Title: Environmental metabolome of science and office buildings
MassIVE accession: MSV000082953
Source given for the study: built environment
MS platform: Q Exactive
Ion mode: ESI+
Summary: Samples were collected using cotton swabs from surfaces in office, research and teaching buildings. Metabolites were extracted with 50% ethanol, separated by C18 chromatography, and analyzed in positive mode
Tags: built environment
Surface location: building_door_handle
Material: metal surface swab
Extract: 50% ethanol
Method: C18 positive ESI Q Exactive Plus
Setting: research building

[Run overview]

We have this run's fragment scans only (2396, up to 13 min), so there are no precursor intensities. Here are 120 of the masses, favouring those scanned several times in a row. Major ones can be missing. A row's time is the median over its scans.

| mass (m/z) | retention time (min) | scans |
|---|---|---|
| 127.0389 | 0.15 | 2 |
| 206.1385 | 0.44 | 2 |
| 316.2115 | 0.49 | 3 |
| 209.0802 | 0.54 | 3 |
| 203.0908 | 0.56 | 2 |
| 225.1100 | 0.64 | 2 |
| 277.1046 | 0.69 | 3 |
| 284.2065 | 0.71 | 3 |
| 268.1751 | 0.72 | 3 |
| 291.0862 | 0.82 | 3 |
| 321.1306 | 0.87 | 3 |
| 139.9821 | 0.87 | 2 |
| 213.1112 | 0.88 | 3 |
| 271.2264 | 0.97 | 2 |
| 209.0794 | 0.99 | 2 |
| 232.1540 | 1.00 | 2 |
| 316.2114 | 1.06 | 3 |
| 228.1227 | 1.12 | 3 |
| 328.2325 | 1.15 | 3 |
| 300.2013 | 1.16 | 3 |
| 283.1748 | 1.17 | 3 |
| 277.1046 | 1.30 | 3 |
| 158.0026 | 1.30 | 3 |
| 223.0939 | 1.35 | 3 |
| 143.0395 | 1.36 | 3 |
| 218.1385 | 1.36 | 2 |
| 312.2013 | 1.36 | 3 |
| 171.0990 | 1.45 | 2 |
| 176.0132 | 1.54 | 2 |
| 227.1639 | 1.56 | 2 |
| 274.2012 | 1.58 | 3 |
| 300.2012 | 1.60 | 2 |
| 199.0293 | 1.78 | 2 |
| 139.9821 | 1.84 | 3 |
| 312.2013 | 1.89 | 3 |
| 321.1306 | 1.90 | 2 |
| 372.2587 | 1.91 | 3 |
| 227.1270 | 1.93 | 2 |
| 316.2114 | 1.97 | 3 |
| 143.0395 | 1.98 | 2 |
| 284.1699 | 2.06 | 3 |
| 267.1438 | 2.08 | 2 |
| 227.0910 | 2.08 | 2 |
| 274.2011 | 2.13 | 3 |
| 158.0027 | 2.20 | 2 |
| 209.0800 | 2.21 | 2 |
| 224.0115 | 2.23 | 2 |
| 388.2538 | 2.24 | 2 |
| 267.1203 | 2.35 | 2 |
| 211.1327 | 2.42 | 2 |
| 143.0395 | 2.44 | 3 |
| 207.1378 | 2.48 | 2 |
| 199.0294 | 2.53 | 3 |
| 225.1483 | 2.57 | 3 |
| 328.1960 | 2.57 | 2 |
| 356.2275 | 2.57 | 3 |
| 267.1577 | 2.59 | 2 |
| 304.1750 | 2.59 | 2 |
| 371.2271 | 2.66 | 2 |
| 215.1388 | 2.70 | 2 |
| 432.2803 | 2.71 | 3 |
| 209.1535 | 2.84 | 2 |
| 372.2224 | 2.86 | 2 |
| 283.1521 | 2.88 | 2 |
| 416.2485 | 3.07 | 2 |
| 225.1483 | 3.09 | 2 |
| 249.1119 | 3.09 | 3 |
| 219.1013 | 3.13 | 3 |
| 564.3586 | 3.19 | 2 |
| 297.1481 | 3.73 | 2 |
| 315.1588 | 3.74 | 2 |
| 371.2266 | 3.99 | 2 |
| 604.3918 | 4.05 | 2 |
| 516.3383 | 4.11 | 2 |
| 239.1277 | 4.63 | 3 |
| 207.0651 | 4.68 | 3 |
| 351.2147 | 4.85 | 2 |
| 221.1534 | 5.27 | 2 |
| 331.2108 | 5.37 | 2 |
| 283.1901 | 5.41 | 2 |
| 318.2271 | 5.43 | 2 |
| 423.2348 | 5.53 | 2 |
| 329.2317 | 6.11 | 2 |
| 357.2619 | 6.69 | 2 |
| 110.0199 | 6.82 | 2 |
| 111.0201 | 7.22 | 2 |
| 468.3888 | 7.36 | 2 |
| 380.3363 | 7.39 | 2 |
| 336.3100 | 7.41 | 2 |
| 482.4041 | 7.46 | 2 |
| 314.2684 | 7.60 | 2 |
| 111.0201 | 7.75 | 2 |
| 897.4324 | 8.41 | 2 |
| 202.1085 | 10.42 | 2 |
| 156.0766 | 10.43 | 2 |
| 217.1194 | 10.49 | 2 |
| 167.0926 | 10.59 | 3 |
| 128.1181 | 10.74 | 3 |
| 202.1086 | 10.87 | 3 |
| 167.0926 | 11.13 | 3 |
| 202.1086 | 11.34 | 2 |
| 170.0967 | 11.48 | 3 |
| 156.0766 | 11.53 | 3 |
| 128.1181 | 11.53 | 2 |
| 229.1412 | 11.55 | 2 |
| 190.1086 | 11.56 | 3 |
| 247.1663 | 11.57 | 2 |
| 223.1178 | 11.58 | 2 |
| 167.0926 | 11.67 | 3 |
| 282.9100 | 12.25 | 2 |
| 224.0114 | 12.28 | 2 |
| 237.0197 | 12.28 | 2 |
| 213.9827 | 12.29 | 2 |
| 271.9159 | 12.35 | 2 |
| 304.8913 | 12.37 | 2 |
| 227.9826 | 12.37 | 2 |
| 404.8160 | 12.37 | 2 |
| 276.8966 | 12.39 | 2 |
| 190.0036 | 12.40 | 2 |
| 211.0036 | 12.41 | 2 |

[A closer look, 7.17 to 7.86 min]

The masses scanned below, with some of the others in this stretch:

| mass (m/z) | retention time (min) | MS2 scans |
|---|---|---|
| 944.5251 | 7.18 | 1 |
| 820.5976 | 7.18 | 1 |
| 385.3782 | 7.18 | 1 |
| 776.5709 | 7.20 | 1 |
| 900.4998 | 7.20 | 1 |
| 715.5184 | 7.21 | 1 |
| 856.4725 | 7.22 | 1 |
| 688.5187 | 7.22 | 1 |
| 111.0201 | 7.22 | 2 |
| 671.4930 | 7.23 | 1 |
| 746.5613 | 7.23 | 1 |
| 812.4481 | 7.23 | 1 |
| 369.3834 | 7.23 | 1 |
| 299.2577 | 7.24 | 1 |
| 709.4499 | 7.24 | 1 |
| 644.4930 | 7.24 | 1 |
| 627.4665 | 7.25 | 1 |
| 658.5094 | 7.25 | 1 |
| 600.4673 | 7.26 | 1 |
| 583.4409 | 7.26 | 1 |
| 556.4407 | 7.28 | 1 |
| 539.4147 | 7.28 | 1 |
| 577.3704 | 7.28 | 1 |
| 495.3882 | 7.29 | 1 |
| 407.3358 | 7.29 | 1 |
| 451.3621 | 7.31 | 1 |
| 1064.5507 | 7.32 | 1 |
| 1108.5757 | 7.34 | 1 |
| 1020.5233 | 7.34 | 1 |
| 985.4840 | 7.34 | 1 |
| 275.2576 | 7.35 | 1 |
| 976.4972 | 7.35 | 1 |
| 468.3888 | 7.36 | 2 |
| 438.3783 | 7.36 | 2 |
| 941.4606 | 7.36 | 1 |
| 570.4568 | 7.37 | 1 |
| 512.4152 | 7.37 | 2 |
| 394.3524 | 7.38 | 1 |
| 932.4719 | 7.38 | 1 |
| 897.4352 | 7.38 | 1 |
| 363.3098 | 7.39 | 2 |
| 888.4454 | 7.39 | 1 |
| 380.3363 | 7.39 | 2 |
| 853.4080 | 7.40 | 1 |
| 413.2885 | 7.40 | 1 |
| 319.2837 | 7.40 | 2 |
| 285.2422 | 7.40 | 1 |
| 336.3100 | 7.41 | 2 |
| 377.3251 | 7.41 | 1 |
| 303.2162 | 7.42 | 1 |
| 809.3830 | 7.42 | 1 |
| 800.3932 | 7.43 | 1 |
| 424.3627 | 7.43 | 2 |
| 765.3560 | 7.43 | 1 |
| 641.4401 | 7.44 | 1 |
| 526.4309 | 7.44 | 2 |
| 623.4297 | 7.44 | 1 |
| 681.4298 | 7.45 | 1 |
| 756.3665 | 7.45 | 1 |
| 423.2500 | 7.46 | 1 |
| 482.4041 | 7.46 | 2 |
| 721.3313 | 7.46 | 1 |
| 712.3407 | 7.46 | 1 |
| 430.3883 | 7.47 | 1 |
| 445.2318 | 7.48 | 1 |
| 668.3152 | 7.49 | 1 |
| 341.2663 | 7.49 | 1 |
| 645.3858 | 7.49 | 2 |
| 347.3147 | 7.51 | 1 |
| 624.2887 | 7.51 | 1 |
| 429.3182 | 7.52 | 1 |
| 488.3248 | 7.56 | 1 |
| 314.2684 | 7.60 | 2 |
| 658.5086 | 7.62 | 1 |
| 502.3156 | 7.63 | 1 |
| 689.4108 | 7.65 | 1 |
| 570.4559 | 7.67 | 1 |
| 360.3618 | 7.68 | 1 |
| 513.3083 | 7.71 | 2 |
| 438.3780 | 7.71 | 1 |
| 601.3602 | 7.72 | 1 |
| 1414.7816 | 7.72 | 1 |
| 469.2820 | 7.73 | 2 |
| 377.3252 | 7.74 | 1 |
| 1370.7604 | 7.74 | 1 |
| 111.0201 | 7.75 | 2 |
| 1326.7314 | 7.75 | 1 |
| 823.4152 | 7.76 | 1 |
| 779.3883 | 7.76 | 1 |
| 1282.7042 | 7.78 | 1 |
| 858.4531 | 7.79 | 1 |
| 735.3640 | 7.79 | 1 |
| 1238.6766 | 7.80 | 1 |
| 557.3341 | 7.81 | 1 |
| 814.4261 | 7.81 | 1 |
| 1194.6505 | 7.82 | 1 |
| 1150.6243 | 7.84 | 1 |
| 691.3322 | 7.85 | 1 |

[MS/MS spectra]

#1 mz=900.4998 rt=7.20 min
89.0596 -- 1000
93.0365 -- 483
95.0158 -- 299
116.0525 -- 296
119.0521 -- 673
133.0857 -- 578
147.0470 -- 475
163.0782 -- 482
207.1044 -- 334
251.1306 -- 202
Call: Low-mass fragments fit 89.0596 C4H9O2+. Possible markers: 89.0596 (polyethylene glycol unit). No confident formula. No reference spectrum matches.

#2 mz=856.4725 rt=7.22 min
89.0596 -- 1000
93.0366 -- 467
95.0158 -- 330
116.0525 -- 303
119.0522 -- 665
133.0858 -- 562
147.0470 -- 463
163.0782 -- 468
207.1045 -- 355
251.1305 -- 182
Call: Low-mass fragments fit 89.0596 C4H9O2+. Possible markers: 89.0596 (polyethylene glycol unit). No confident formula. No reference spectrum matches.

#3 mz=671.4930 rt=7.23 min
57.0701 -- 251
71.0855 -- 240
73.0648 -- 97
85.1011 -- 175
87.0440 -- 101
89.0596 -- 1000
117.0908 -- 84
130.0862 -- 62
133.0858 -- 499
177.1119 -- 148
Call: Tentatively CCCCCCCCCCCCOCCOCCOCCOCCOCCOCCOCCOCCOCCOCCOCCO or a related isomer (C34H70O12, [M+H]+).
Fragment ions:
  117.0908 C6H13O2+
  89.0596 C4H9O2+
  87.0440 C4H7O2+
  85.1011 C6H13+
  73.0648 C4H9O+
  71.0855 C5H11+
  57.0701 C4H9+

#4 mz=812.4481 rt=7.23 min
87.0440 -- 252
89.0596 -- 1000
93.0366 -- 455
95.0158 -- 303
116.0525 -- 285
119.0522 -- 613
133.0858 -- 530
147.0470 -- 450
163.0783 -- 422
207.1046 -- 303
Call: Low-mass fragments fit 89.0596 C4H9O2+, 87.0440 C4H7O2+. Possible markers: 89.0596 (polyethylene glycol unit). No confident formula. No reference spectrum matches.

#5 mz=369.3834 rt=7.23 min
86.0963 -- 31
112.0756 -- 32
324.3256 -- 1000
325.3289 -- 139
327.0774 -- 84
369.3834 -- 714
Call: [M+H]+ of C23H48N2O; probably Stearamidopropyl dimethylamine, CCCCCCCCCCCCCCCCCC(=O)NCCCN(C)C or a near isomer. This scan alone may not settle the call.
Fragment ions:
  369.3834 precursor
  324.3256 C21H42NO+

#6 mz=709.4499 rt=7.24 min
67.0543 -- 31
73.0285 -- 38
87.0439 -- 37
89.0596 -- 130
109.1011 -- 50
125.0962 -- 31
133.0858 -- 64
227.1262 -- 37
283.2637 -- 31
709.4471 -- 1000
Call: Appears at about the same time as scan 3, and together they fit one molecule, C34H70O12, as [M+H]+ there and [M+K]+ here. The ion is then C34H70KO12+.
Fragment ions:
  709.4471 precursor
  283.2637 C18H35O2+
  125.0962 C8H13O+
  109.1011 C8H13+
  89.0596 C4H9O2+
  87.0439 C4H7O2+
  73.0285 C3H5O2+
  67.0543 C5H7+

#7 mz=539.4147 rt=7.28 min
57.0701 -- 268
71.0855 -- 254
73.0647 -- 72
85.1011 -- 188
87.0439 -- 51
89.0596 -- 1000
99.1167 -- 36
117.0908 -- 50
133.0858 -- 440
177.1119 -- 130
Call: [M+H]+ of C28H58O9; probably Octaethylene glycol monododecyl ether, CCCCCCCCCCCCOCCOCCOCCOCCOCCOCCOCCOCCO or a near isomer.
Fragment ions:
  117.0908 C6H13O2+
  89.0596 C4H9O2+
  87.0439 C4H7O2+
  85.1011 C6H13+
  73.0647 C4H9O+
  71.0855 C5H11+
  57.0701 C4H9+

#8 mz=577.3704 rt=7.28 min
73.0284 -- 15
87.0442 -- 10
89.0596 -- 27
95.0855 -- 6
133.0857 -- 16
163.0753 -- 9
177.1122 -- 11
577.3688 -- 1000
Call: Comes out with scan 7, and together they fit one molecule, C28H58O9, as [M+H]+ there and [M+K]+ here. The ion is then C28H58KO9+.
Fragment ions:
  577.3688 precursor
  163.0753 C10H11O2+
  95.0855 C7H11+
  89.0596 C4H9O2+
  87.0442 C4H7O2+
  73.0284 C3H5O2+

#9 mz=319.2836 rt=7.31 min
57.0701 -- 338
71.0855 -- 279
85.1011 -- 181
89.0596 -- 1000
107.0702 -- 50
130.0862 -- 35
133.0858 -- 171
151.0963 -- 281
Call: [M+H]+, C18H38O4, CCCCCCCCCCCCOCCOCCOCCO, Triethylene Glycol Monododecyl Ether [level 2] Chain isomers are possible.
Fragment ions:
  151.0963 C6H15O4+
  107.0702 C4H11O3+
  85.1011 C6H13+
  71.0855 C5H11+
  57.0701 C4H9+

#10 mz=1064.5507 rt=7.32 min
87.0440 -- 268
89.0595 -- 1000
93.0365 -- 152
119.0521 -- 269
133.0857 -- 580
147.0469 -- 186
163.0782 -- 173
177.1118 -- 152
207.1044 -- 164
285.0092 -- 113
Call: Low-mass fragments fit 89.0595 C4H9O2+, 87.0440 C4H7O2+. Possible markers: 89.0595 (polyethylene glycol unit). No confident formula. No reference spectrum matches.

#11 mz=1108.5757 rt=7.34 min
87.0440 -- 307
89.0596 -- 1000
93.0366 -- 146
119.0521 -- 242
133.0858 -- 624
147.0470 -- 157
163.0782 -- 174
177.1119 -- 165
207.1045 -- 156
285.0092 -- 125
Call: Low-mass fragments fit 89.0596 C4H9O2+, 87.0440 C4H7O2+. Possible markers: 89.0596 (polyethylene glycol unit). No confident formula. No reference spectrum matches.

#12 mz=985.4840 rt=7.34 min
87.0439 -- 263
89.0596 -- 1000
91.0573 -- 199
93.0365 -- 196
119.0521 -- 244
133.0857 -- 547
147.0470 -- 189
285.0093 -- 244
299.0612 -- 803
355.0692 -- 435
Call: Low-mass fragments fit 89.0596 C4H9O2+, 87.0439 C4H7O2+. Possible markers: 89.0596 (polyethylene glycol unit). No confident formula. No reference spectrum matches.

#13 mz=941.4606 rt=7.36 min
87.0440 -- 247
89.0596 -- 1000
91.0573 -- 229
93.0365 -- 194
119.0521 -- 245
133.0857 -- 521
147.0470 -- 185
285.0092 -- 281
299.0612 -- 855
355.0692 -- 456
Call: Low-mass fragments fit 89.0596 C4H9O2+, 87.0440 C4H7O2+. Possible markers: 89.0596 (polyethylene glycol unit). No confident formula. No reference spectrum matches.

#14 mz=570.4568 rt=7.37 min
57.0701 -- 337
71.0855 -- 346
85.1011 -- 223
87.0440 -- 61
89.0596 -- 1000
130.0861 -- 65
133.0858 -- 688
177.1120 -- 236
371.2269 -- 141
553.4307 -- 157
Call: Composition C29H64NO9+; not identified further.
Fragment ions:
  553.4307 C29H61O9+
  371.2269 C16H35O9+
  89.0596 C4H9O2+
  87.0440 C4H7O2+
  85.1011 C6H13+
  71.0855 C5H11+
  57.0701 C4H9+

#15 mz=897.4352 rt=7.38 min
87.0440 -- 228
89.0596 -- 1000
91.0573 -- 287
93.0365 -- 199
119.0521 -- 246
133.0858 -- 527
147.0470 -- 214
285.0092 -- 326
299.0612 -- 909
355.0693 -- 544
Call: Low-mass fragments fit 89.0596 C4H9O2+, 87.0440 C4H7O2+. Possible markers: 89.0596 (polyethylene glycol unit). No confident formula. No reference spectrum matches.

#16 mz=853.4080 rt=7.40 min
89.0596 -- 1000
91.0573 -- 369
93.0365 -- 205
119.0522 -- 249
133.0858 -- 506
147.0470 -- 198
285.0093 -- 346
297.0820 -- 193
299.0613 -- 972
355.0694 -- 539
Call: Low-mass fragments fit 89.0596 C4H9O2+. Possible markers: 89.0596 (polyethylene glycol unit). No confident formula. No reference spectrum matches.

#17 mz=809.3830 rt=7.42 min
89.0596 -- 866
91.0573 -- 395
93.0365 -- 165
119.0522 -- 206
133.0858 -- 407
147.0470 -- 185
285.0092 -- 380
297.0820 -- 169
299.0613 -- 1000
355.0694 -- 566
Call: Low-mass fragments fit 89.0596 C4H9O2+. Possible markers: 89.0596 (polyethylene glycol unit). No confident formula. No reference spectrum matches.

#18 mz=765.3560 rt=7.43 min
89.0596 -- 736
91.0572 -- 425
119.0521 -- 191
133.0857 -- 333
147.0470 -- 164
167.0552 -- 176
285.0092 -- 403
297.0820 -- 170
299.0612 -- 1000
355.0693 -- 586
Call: Low-mass fragments fit 89.0596 C4H9O2+. Possible markers: 89.0596 (polyethylene glycol unit). No confident formula. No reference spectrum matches.

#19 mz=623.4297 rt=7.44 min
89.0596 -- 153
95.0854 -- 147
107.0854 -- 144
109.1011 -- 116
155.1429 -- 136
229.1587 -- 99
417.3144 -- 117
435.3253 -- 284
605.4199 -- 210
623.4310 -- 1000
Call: Best ion formula, uncertain: C39H59O6+.
Fragment ions:
  623.4310 precursor
  605.4199 C39H57O5+
  435.3253 C30H43O2+
  417.3144 C30H41O+
  229.1587 C16H21O+
  155.1429 C10H19O+
  109.1011 C8H13+
  107.0854 C8H11+
  95.0854 C7H11+

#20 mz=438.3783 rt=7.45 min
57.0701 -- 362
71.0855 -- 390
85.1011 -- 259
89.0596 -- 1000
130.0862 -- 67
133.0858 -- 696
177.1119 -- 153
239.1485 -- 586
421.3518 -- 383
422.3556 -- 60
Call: Likely formula C23H48O6 ([M+NH4]+, ion C23H52NO6+). Likely class: Organooxygen compounds.
Fragment ions:
  421.3518 C23H49O6+
  239.1485 C10H23O6+
  85.1011 C6H13+
  71.0855 C5H11+
  57.0701 C4H9+

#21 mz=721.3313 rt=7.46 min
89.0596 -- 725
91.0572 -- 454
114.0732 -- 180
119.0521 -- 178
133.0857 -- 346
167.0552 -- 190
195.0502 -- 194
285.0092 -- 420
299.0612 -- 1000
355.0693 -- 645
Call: Low-mass fragments fit 89.0596 C4H9O2+. Possible markers: 89.0596 (polyethylene glycol unit). No confident formula. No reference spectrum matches.

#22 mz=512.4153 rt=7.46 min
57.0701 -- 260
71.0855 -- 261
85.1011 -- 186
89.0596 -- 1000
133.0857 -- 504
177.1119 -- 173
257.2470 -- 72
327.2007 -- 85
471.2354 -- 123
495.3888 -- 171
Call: Composition C26H58NO8+; not identified further. Likely class: Organooxygen compounds.
Fragment ions:
  495.3888 C26H55O8+
  327.2007 C14H31O8+
  257.2470 C16H33O2+
  89.0596 C4H9O2+
  85.1011 C6H13+
  71.0855 C5H11+
  57.0701 C4H9+

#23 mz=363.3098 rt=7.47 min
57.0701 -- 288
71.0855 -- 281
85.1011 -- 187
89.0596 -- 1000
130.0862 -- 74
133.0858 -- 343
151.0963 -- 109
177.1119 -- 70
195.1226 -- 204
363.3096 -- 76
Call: [M+H]+ of 3,6,9,12-Tetraoxatetracosan-1-ol (C20H42O5); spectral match. CCCCCCCCCCCCOCCOCCOCCOCCO The spectrum does not place double bonds or branches.
Fragment ions:
  363.3096 precursor
  195.1226 C8H19O5+
  151.0963 C6H15O4+
  85.1011 C6H13+
  71.0855 C5H11+
  57.0701 C4H9+

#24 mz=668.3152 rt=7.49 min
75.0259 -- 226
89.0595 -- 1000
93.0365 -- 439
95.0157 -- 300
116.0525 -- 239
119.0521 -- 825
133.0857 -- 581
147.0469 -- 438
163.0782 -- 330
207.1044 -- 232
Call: Low-mass fragments fit 89.0595 C4H9O2+. Possible markers: 89.0595 (polyethylene glycol unit). No confident formula. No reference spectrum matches.

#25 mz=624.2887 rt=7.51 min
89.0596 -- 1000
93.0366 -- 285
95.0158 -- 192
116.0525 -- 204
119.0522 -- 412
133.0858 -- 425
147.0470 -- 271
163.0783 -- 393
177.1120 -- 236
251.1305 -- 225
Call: Low-mass fragments fit 89.0596 C4H9O2+. Possible markers: 89.0596 (polyethylene glycol unit). No confident formula. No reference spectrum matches.

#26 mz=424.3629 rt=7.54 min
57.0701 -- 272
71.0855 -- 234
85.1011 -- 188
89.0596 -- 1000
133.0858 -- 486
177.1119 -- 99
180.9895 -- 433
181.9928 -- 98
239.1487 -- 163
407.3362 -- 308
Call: Tentatively Laureth-5, CCCCCCCCCCCCOCCOCCOCCOCCOCCO or a related isomer (C22H46O6, [M+NH4]+). Likely class: Organooxygen compounds.
Fragment ions:
  407.3362 C22H47O6+
  239.1487 C10H23O6+
  85.1011 C6H13+
  71.0855 C5H11+
  57.0701 C4H9+

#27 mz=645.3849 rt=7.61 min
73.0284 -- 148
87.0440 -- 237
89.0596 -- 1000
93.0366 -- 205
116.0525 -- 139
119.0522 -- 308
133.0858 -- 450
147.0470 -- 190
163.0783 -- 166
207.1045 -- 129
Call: Low-mass fragments fit 89.0596 C4H9O2+, 87.0440 C4H7O2+, 73.0284 C3H5O2+. Possible markers: 89.0596 (polyethylene glycol unit). No confident formula. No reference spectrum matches.

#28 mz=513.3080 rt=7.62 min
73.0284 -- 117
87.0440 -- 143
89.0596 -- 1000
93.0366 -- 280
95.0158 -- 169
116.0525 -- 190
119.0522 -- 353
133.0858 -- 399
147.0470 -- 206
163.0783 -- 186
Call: Low-mass fragments fit 89.0596 C4H9O2+, 87.0440 C4H7O2+, 73.0284 C3H5O2+. Possible markers: 89.0596 (polyethylene glycol unit). Tentative formulas, best first: C24H49O9S+, score 0.17. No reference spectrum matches.

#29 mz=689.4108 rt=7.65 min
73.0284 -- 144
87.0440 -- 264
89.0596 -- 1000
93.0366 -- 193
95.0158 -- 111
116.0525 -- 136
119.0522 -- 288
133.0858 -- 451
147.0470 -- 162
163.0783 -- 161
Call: Low-mass fragments fit 89.0596 C4H9O2+, 87.0440 C4H7O2+, 73.0284 C3H5O2+. Possible markers: 89.0596 (polyethylene glycol unit). No confident formula. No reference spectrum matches.

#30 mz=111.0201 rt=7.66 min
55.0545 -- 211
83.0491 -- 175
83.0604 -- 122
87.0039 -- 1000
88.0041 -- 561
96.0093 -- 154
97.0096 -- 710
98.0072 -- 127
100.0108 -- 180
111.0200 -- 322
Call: No confident formula. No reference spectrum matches.

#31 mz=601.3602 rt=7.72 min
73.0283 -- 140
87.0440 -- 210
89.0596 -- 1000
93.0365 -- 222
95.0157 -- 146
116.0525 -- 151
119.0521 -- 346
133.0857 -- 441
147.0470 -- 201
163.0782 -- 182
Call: Low-mass fragments fit 89.0596 C4H9O2+, 87.0440 C4H7O2+, 73.0283 C3H5O2+. Possible markers: 89.0596 (polyethylene glycol unit). No confident formula. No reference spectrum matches.

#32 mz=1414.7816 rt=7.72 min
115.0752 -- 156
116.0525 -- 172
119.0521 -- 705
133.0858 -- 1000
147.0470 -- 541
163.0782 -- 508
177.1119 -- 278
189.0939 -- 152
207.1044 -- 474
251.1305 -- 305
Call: Low-mass fragments fit 115.0752 C6H11O2+. No confident formula. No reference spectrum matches.

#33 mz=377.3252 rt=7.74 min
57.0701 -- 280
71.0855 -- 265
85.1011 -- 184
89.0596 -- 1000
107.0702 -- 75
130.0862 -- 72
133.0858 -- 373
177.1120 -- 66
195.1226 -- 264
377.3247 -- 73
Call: Composition C21H45O5+; not identified further.
Fragment ions:
  377.3247 precursor
  195.1226 C8H19O5+
  107.0702 C4H11O3+
  85.1011 C6H13+
  71.0855 C5H11+
  57.0701 C4H9+

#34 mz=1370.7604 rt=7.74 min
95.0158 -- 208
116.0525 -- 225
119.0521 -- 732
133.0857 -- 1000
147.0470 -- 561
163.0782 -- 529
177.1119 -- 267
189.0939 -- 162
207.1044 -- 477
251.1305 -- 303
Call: No confident formula. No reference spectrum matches.

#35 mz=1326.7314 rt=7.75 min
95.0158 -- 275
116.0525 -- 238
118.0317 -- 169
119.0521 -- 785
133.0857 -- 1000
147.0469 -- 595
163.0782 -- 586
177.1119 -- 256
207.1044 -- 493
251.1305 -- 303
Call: No confident formula. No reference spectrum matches.

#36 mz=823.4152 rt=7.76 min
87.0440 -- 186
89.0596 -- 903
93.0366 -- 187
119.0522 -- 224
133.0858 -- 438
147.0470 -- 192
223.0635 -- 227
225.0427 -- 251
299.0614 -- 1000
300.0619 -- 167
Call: Best ion formula, uncertain: C38H64NO18+. The selected precursor is its M+1 isotope peak.

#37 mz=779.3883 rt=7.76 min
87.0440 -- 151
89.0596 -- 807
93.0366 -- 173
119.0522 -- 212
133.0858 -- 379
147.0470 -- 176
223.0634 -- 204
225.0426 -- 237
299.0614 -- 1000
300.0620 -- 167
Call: Low-mass fragments fit 89.0596 C4H9O2+, 87.0440 C4H7O2+. Possible markers: 89.0596 (polyethylene glycol unit). No confident formula. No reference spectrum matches.

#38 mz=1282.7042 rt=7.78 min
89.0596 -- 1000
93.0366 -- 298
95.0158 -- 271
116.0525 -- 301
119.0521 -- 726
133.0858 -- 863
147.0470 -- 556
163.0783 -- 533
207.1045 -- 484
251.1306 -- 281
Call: Low-mass fragments fit 89.0596 C4H9O2+. Possible markers: 89.0596 (polyethylene glycol unit). No confident formula. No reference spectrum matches.

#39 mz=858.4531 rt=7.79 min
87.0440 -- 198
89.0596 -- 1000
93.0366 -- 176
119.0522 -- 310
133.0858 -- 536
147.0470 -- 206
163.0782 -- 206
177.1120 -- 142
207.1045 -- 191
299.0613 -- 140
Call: Low-mass fragments fit 89.0596 C4H9O2+, 87.0440 C4H7O2+. Possible markers: 89.0596 (polyethylene glycol unit). No confident formula. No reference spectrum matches.

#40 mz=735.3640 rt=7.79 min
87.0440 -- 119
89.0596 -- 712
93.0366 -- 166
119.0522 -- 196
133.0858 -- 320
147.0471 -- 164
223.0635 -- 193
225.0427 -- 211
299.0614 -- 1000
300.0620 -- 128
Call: Low-mass fragments fit 89.0596 C4H9O2+, 87.0440 C4H7O2+. Possible markers: 89.0596 (polyethylene glycol unit). No confident formula. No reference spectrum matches.

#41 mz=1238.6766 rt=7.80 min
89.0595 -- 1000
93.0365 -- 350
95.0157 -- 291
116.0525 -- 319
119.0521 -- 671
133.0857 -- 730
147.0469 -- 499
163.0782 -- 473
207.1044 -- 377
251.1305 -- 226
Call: Low-mass fragments fit 89.0595 C4H9O2+. Possible markers: 89.0595 (polyethylene glycol unit). No confident formula. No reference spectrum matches.

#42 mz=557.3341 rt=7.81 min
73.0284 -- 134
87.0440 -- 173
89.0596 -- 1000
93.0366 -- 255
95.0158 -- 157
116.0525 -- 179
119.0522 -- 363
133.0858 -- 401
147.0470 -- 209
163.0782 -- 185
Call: Low-mass fragments fit 89.0596 C4H9O2+, 87.0440 C4H7O2+, 73.0284 C3H5O2+. Possible markers: 89.0596 (polyethylene glycol unit). No confident formula. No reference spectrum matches.

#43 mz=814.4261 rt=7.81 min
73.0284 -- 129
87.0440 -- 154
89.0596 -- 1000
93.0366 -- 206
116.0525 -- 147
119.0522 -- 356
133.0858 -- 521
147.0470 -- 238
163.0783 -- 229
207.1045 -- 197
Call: Low-mass fragments fit 89.0596 C4H9O2+, 87.0440 C4H7O2+, 73.0284 C3H5O2+. Possible markers: 89.0596 (polyethylene glycol unit). No confident formula. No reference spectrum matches.

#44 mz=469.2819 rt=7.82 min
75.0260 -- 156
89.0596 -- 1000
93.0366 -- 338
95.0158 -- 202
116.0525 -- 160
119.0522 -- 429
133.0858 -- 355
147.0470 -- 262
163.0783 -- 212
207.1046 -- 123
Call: Low-mass fragments fit 89.0596 C4H9O2+. Possible markers: 89.0596 (polyethylene glycol unit). Tentative formulas, best first: C22H45O8S+, score 0.11. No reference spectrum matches.

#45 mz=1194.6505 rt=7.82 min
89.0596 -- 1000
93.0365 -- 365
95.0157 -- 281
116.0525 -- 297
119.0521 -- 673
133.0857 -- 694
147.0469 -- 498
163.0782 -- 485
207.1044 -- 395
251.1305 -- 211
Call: Low-mass fragments fit 89.0596 C4H9O2+. Possible markers: 89.0596 (polyethylene glycol unit). No confident formula. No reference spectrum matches.

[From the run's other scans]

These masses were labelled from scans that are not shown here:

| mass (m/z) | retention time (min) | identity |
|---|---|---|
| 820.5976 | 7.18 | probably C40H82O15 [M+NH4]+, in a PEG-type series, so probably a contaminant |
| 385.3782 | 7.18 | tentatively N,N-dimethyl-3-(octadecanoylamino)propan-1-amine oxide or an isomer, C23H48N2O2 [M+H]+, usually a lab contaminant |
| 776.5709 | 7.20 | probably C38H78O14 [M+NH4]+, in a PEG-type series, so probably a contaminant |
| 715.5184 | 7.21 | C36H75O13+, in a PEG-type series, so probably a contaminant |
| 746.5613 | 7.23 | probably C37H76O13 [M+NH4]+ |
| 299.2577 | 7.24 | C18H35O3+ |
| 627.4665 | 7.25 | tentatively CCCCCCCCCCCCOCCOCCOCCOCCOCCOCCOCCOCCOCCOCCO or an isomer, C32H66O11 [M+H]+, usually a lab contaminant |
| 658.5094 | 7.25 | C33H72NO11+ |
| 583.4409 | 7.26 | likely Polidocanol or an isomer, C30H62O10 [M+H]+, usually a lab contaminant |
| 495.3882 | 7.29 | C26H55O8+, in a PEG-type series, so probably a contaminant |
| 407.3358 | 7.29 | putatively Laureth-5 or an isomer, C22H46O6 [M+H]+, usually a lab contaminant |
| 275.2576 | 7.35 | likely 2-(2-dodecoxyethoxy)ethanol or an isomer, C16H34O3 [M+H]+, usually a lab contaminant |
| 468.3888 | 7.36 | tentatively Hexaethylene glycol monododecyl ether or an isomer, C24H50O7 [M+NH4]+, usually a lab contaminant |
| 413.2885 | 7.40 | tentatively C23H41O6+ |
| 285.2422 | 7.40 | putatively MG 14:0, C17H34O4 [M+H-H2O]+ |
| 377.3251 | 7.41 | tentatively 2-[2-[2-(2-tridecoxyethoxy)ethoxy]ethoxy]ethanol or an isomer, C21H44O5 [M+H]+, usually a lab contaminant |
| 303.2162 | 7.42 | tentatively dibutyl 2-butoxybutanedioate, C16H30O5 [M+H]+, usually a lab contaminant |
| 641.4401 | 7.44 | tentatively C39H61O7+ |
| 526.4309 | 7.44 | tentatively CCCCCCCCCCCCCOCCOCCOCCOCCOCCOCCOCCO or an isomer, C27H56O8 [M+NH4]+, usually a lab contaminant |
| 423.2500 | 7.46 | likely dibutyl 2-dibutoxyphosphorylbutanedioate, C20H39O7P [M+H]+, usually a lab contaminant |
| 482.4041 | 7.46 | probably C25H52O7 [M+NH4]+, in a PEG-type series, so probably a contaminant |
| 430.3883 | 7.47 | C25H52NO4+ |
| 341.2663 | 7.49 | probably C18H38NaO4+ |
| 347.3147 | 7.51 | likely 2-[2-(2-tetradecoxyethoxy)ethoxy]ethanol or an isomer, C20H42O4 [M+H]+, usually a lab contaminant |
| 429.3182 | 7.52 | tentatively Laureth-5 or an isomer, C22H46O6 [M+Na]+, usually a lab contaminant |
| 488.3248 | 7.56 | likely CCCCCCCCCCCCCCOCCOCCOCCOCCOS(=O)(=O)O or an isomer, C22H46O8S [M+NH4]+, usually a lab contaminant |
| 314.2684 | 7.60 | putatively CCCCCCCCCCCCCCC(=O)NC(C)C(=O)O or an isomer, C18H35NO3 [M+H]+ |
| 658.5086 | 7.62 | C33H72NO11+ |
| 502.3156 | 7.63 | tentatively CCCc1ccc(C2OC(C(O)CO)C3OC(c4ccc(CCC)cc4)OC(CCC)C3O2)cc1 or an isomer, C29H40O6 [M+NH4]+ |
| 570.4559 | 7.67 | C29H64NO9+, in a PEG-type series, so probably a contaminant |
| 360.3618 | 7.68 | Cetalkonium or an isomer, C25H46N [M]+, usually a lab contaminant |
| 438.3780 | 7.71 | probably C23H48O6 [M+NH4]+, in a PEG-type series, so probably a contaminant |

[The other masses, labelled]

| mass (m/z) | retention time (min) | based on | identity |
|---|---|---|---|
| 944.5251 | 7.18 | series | probably a PEG-type polymer or detergent, one of a series 44.026 Da apart in neutral mass |
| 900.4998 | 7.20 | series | probably a PEG-type polymer or detergent, one of a series 44.026 Da apart in neutral mass |
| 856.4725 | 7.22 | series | probably a PEG-type polymer or detergent, one of a series 44.026 Da apart in neutral mass |
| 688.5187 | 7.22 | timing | probably [M+NH4]+ of the molecule that gives 671.4930 (C34H70O12), usually a lab contaminant |
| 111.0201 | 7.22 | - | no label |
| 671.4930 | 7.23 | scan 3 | tentatively CCCCCCCCCCCCOCCOCCOCCOCCOCCOCCOCCOCCOCCOCCOCCO or an isomer, C34H70O12 [M+H]+, usually a lab contaminant |
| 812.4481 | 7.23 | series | probably a PEG-type polymer or detergent, one of a series 44.026 Da apart in neutral mass |
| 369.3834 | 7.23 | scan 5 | likely Stearamidopropyl dimethylamine or an isomer, C23H48N2O [M+H]+, usually a lab contaminant |
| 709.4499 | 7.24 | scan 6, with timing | probably [M+K]+ of the molecule that gives 671.4930 (C34H70O12), usually a lab contaminant |
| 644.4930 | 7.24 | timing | probably [M+NH4]+ of the molecule that gives 627.4665 (tentatively CCCCCCCCCCCCOCCOCCOCCOCCOCCOCCOCCOCCOCCOCCO or an isomer), usually a lab contaminant |
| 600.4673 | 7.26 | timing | probably [M+NH4]+ of the molecule that gives 583.4409 (likely Polidocanol or an isomer), usually a lab contaminant |
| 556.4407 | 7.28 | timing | probably [M+NH4]+ of the molecule that gives 539.4147 (likely Octaethylene glycol monododecyl ether or an isomer), usually a lab contaminant |
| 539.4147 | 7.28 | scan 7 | likely Octaethylene glycol monododecyl ether or an isomer, C28H58O9 [M+H]+, usually a lab contaminant |
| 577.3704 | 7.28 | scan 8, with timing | probably [M+K]+ of the molecule that gives 539.4147 (likely Octaethylene glycol monododecyl ether or an isomer), usually a lab contaminant |
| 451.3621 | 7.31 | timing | probably [M+H]+ of the molecule that gives 468.3888 (tentatively Hexaethylene glycol monododecyl ether or an isomer), usually a lab contaminant |
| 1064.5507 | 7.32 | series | probably a PEG-type polymer or detergent, one of a series 44.026 Da apart in neutral mass |
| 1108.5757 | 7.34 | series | probably a PEG-type polymer or detergent, one of a series 44.026 Da apart in neutral mass |
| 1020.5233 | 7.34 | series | probably a PEG-type polymer or detergent, one of a series 44.026 Da apart in neutral mass |
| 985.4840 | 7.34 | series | probably a PEG-type polymer or detergent, one of a series 44.026 Da apart in neutral mass |
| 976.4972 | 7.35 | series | probably a PEG-type polymer or detergent, one of a series 44.026 Da apart in neutral mass |
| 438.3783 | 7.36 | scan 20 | probably C23H48O6 [M+NH4]+, in a PEG-type series, so probably a contaminant |
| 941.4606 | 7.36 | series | probably a PEG-type polymer or detergent, one of a series 44.026 Da apart in neutral mass |
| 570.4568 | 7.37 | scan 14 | C29H64NO9+, in a PEG-type series, so probably a contaminant |
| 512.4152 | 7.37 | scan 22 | C26H58NO8+, in a PEG-type series, so probably a contaminant |
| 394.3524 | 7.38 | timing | probably [M+NH4]+ of the molecule that gives 377.3251 (C21H44O5), usually a lab contaminant |
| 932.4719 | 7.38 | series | probably a PEG-type polymer or detergent, one of a series 44.026 Da apart in neutral mass |
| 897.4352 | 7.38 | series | probably a PEG-type polymer or detergent, one of a series 44.026 Da apart in neutral mass |
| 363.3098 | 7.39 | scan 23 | putatively 3,6,9,12-Tetraoxatetracosan-1-ol or an isomer, C20H42O5 [M+H]+, usually a lab contaminant |
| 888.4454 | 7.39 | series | probably a PEG-type polymer or detergent, one of a series 44.026 Da apart in neutral mass |
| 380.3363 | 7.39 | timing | probably [M+NH4]+ of the molecule that gives 363.3098 (putatively 3,6,9,12-Tetraoxatetracosan-1-ol or an isomer), usually a lab contaminant |
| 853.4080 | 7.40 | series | probably a PEG-type polymer or detergent, one of a series 44.026 Da apart in neutral mass |
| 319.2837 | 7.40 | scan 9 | putatively Triethylene Glycol Monododecyl Ether or an isomer, C18H38O4 [M+H]+, usually a lab contaminant |
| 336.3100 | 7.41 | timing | probably [M+NH4]+ of the molecule that gives 319.2837 (putatively Triethylene Glycol Monododecyl Ether or an isomer), usually a lab contaminant |
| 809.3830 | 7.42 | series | probably a PEG-type polymer or detergent, one of a series 44.026 Da apart in neutral mass |
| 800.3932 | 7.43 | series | probably a PEG-type polymer or detergent, one of a series 44.026 Da apart in neutral mass |
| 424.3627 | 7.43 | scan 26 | tentatively Laureth-5 or an isomer, C22H46O6 [M+NH4]+, usually a lab contaminant |
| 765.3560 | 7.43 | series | probably a PEG-type polymer or detergent, one of a series 44.026 Da apart in neutral mass |
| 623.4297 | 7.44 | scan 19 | tentatively C39H59O6+ |
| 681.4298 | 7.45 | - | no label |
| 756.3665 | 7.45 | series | probably a PEG-type polymer or detergent, one of a series 44.026 Da apart in neutral mass |
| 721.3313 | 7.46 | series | probably a PEG-type polymer or detergent, one of a series 44.026 Da apart in neutral mass |
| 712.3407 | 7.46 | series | probably a PEG-type polymer or detergent, one of a series 44.026 Da apart in neutral mass |
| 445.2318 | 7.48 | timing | probably [M+Na]+ of the molecule that gives 423.2500 (likely dibutyl 2-dibutoxyphosphorylbutanedioate), usually a lab contaminant |
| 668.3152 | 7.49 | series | probably a PEG-type polymer or detergent, one of a series 44.026 Da apart in neutral mass |
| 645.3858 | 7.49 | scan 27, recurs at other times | no label (perhaps background, or a peak's tail) |
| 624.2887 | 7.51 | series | probably a PEG-type polymer or detergent, one of a series 44.026 Da apart in neutral mass |
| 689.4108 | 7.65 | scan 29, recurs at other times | no label (perhaps background, or a peak's tail) |
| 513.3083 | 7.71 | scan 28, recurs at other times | no label (perhaps background, or a peak's tail) |
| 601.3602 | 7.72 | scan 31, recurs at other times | no label (perhaps background, or a peak's tail) |
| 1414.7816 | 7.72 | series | probably a PEG-type polymer or detergent, one of a series 44.026 Da apart in neutral mass |
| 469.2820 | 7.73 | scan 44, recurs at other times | no label (perhaps background, or a peak's tail) |
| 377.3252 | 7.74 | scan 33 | C21H45O5+ |
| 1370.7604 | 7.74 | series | probably a PEG-type polymer or detergent, one of a series 44.026 Da apart in neutral mass |
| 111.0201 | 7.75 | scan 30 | no label |
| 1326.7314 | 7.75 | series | probably a PEG-type polymer or detergent, one of a series 44.026 Da apart in neutral mass |
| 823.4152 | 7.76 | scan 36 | perhaps an isotope peak of C38H64NO18+ |
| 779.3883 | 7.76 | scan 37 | no label |
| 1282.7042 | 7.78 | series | probably a PEG-type polymer or detergent, one of a series 44.026 Da apart in neutral mass |
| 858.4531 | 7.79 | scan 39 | no label |
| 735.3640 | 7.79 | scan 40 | no label |
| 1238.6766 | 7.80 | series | probably a PEG-type polymer or detergent, one of a series 44.026 Da apart in neutral mass |
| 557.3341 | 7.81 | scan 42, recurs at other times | no label (perhaps background, or a peak's tail) |
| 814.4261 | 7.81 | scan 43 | no label |
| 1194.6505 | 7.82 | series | probably a PEG-type polymer or detergent, one of a series 44.026 Da apart in neutral mass |
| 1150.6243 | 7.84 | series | probably a PEG-type polymer or detergent, one of a series 44.026 Da apart in neutral mass |
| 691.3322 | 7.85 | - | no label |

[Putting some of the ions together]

- At 7.23 min, 3 masses probably come from one molecule, tentatively CCCCCCCCCCCCOCCOCCOCCOCCOCCOCCOCCOCCOCCOCCOCCO or an isomer (C34H70O12), usually a lab contaminant: 671.4930 [M+H]+, 688.5187 [M+NH4]+ and 709.4499 [M+K]+.
- At 7.25 min, 2 masses probably come from one molecule, tentatively CCCCCCCCCCCCOCCOCCOCCOCCOCCOCCOCCOCCOCCOCCO or an isomer (C32H66O11), usually a lab contaminant: 627.4665 [M+H]+ and 644.4930 [M+NH4]+.
- At 7.26 min, 2 masses probably come from one molecule, likely Polidocanol or an isomer (C30H62O10), usually a lab contaminant: 583.4409 [M+H]+ and 600.4673 [M+NH4]+.
- At 7.28 min, 3 masses probably come from one molecule, likely Octaethylene glycol monododecyl ether or an isomer (C28H58O9), usually a lab contaminant: 539.4147 [M+H]+, 556.4407 [M+NH4]+ and 577.3704 [M+K]+.
- At 7.36 min, 2 masses probably come from one molecule, tentatively Hexaethylene glycol monododecyl ether or an isomer (C24H50O7), usually a lab contaminant: 468.3888 [M+NH4]+ and 451.3621 [M+H]+.
- At 7.39 min, 2 masses probably come from one molecule, putatively 3,6,9,12-Tetraoxatetracosan-1-ol or an isomer (C20H42O5), usually a lab contaminant: 363.3098 [M+H]+ and 380.3363 [M+NH4]+.
- At 7.40 min, 2 masses probably come from one molecule, putatively Triethylene Glycol Monododecyl Ether or an isomer (C18H38O4), usually a lab contaminant: 319.2837 [M+H]+ and 336.3100 [M+NH4]+.
- At 7.41 min, 2 masses probably come from one molecule, tentatively 2-[2-[2-(2-tridecoxyethoxy)ethoxy]ethoxy]ethanol or an isomer (C21H44O5), usually a lab contaminant: 377.3251 [M+H]+ and 394.3524 [M+NH4]+.
- At 7.46 min, 2 masses probably come from one molecule, likely dibutyl 2-dibutoxyphosphorylbutanedioate (C20H39O7P), usually a lab contaminant: 423.2500 [M+H]+ and 445.2318 [M+Na]+.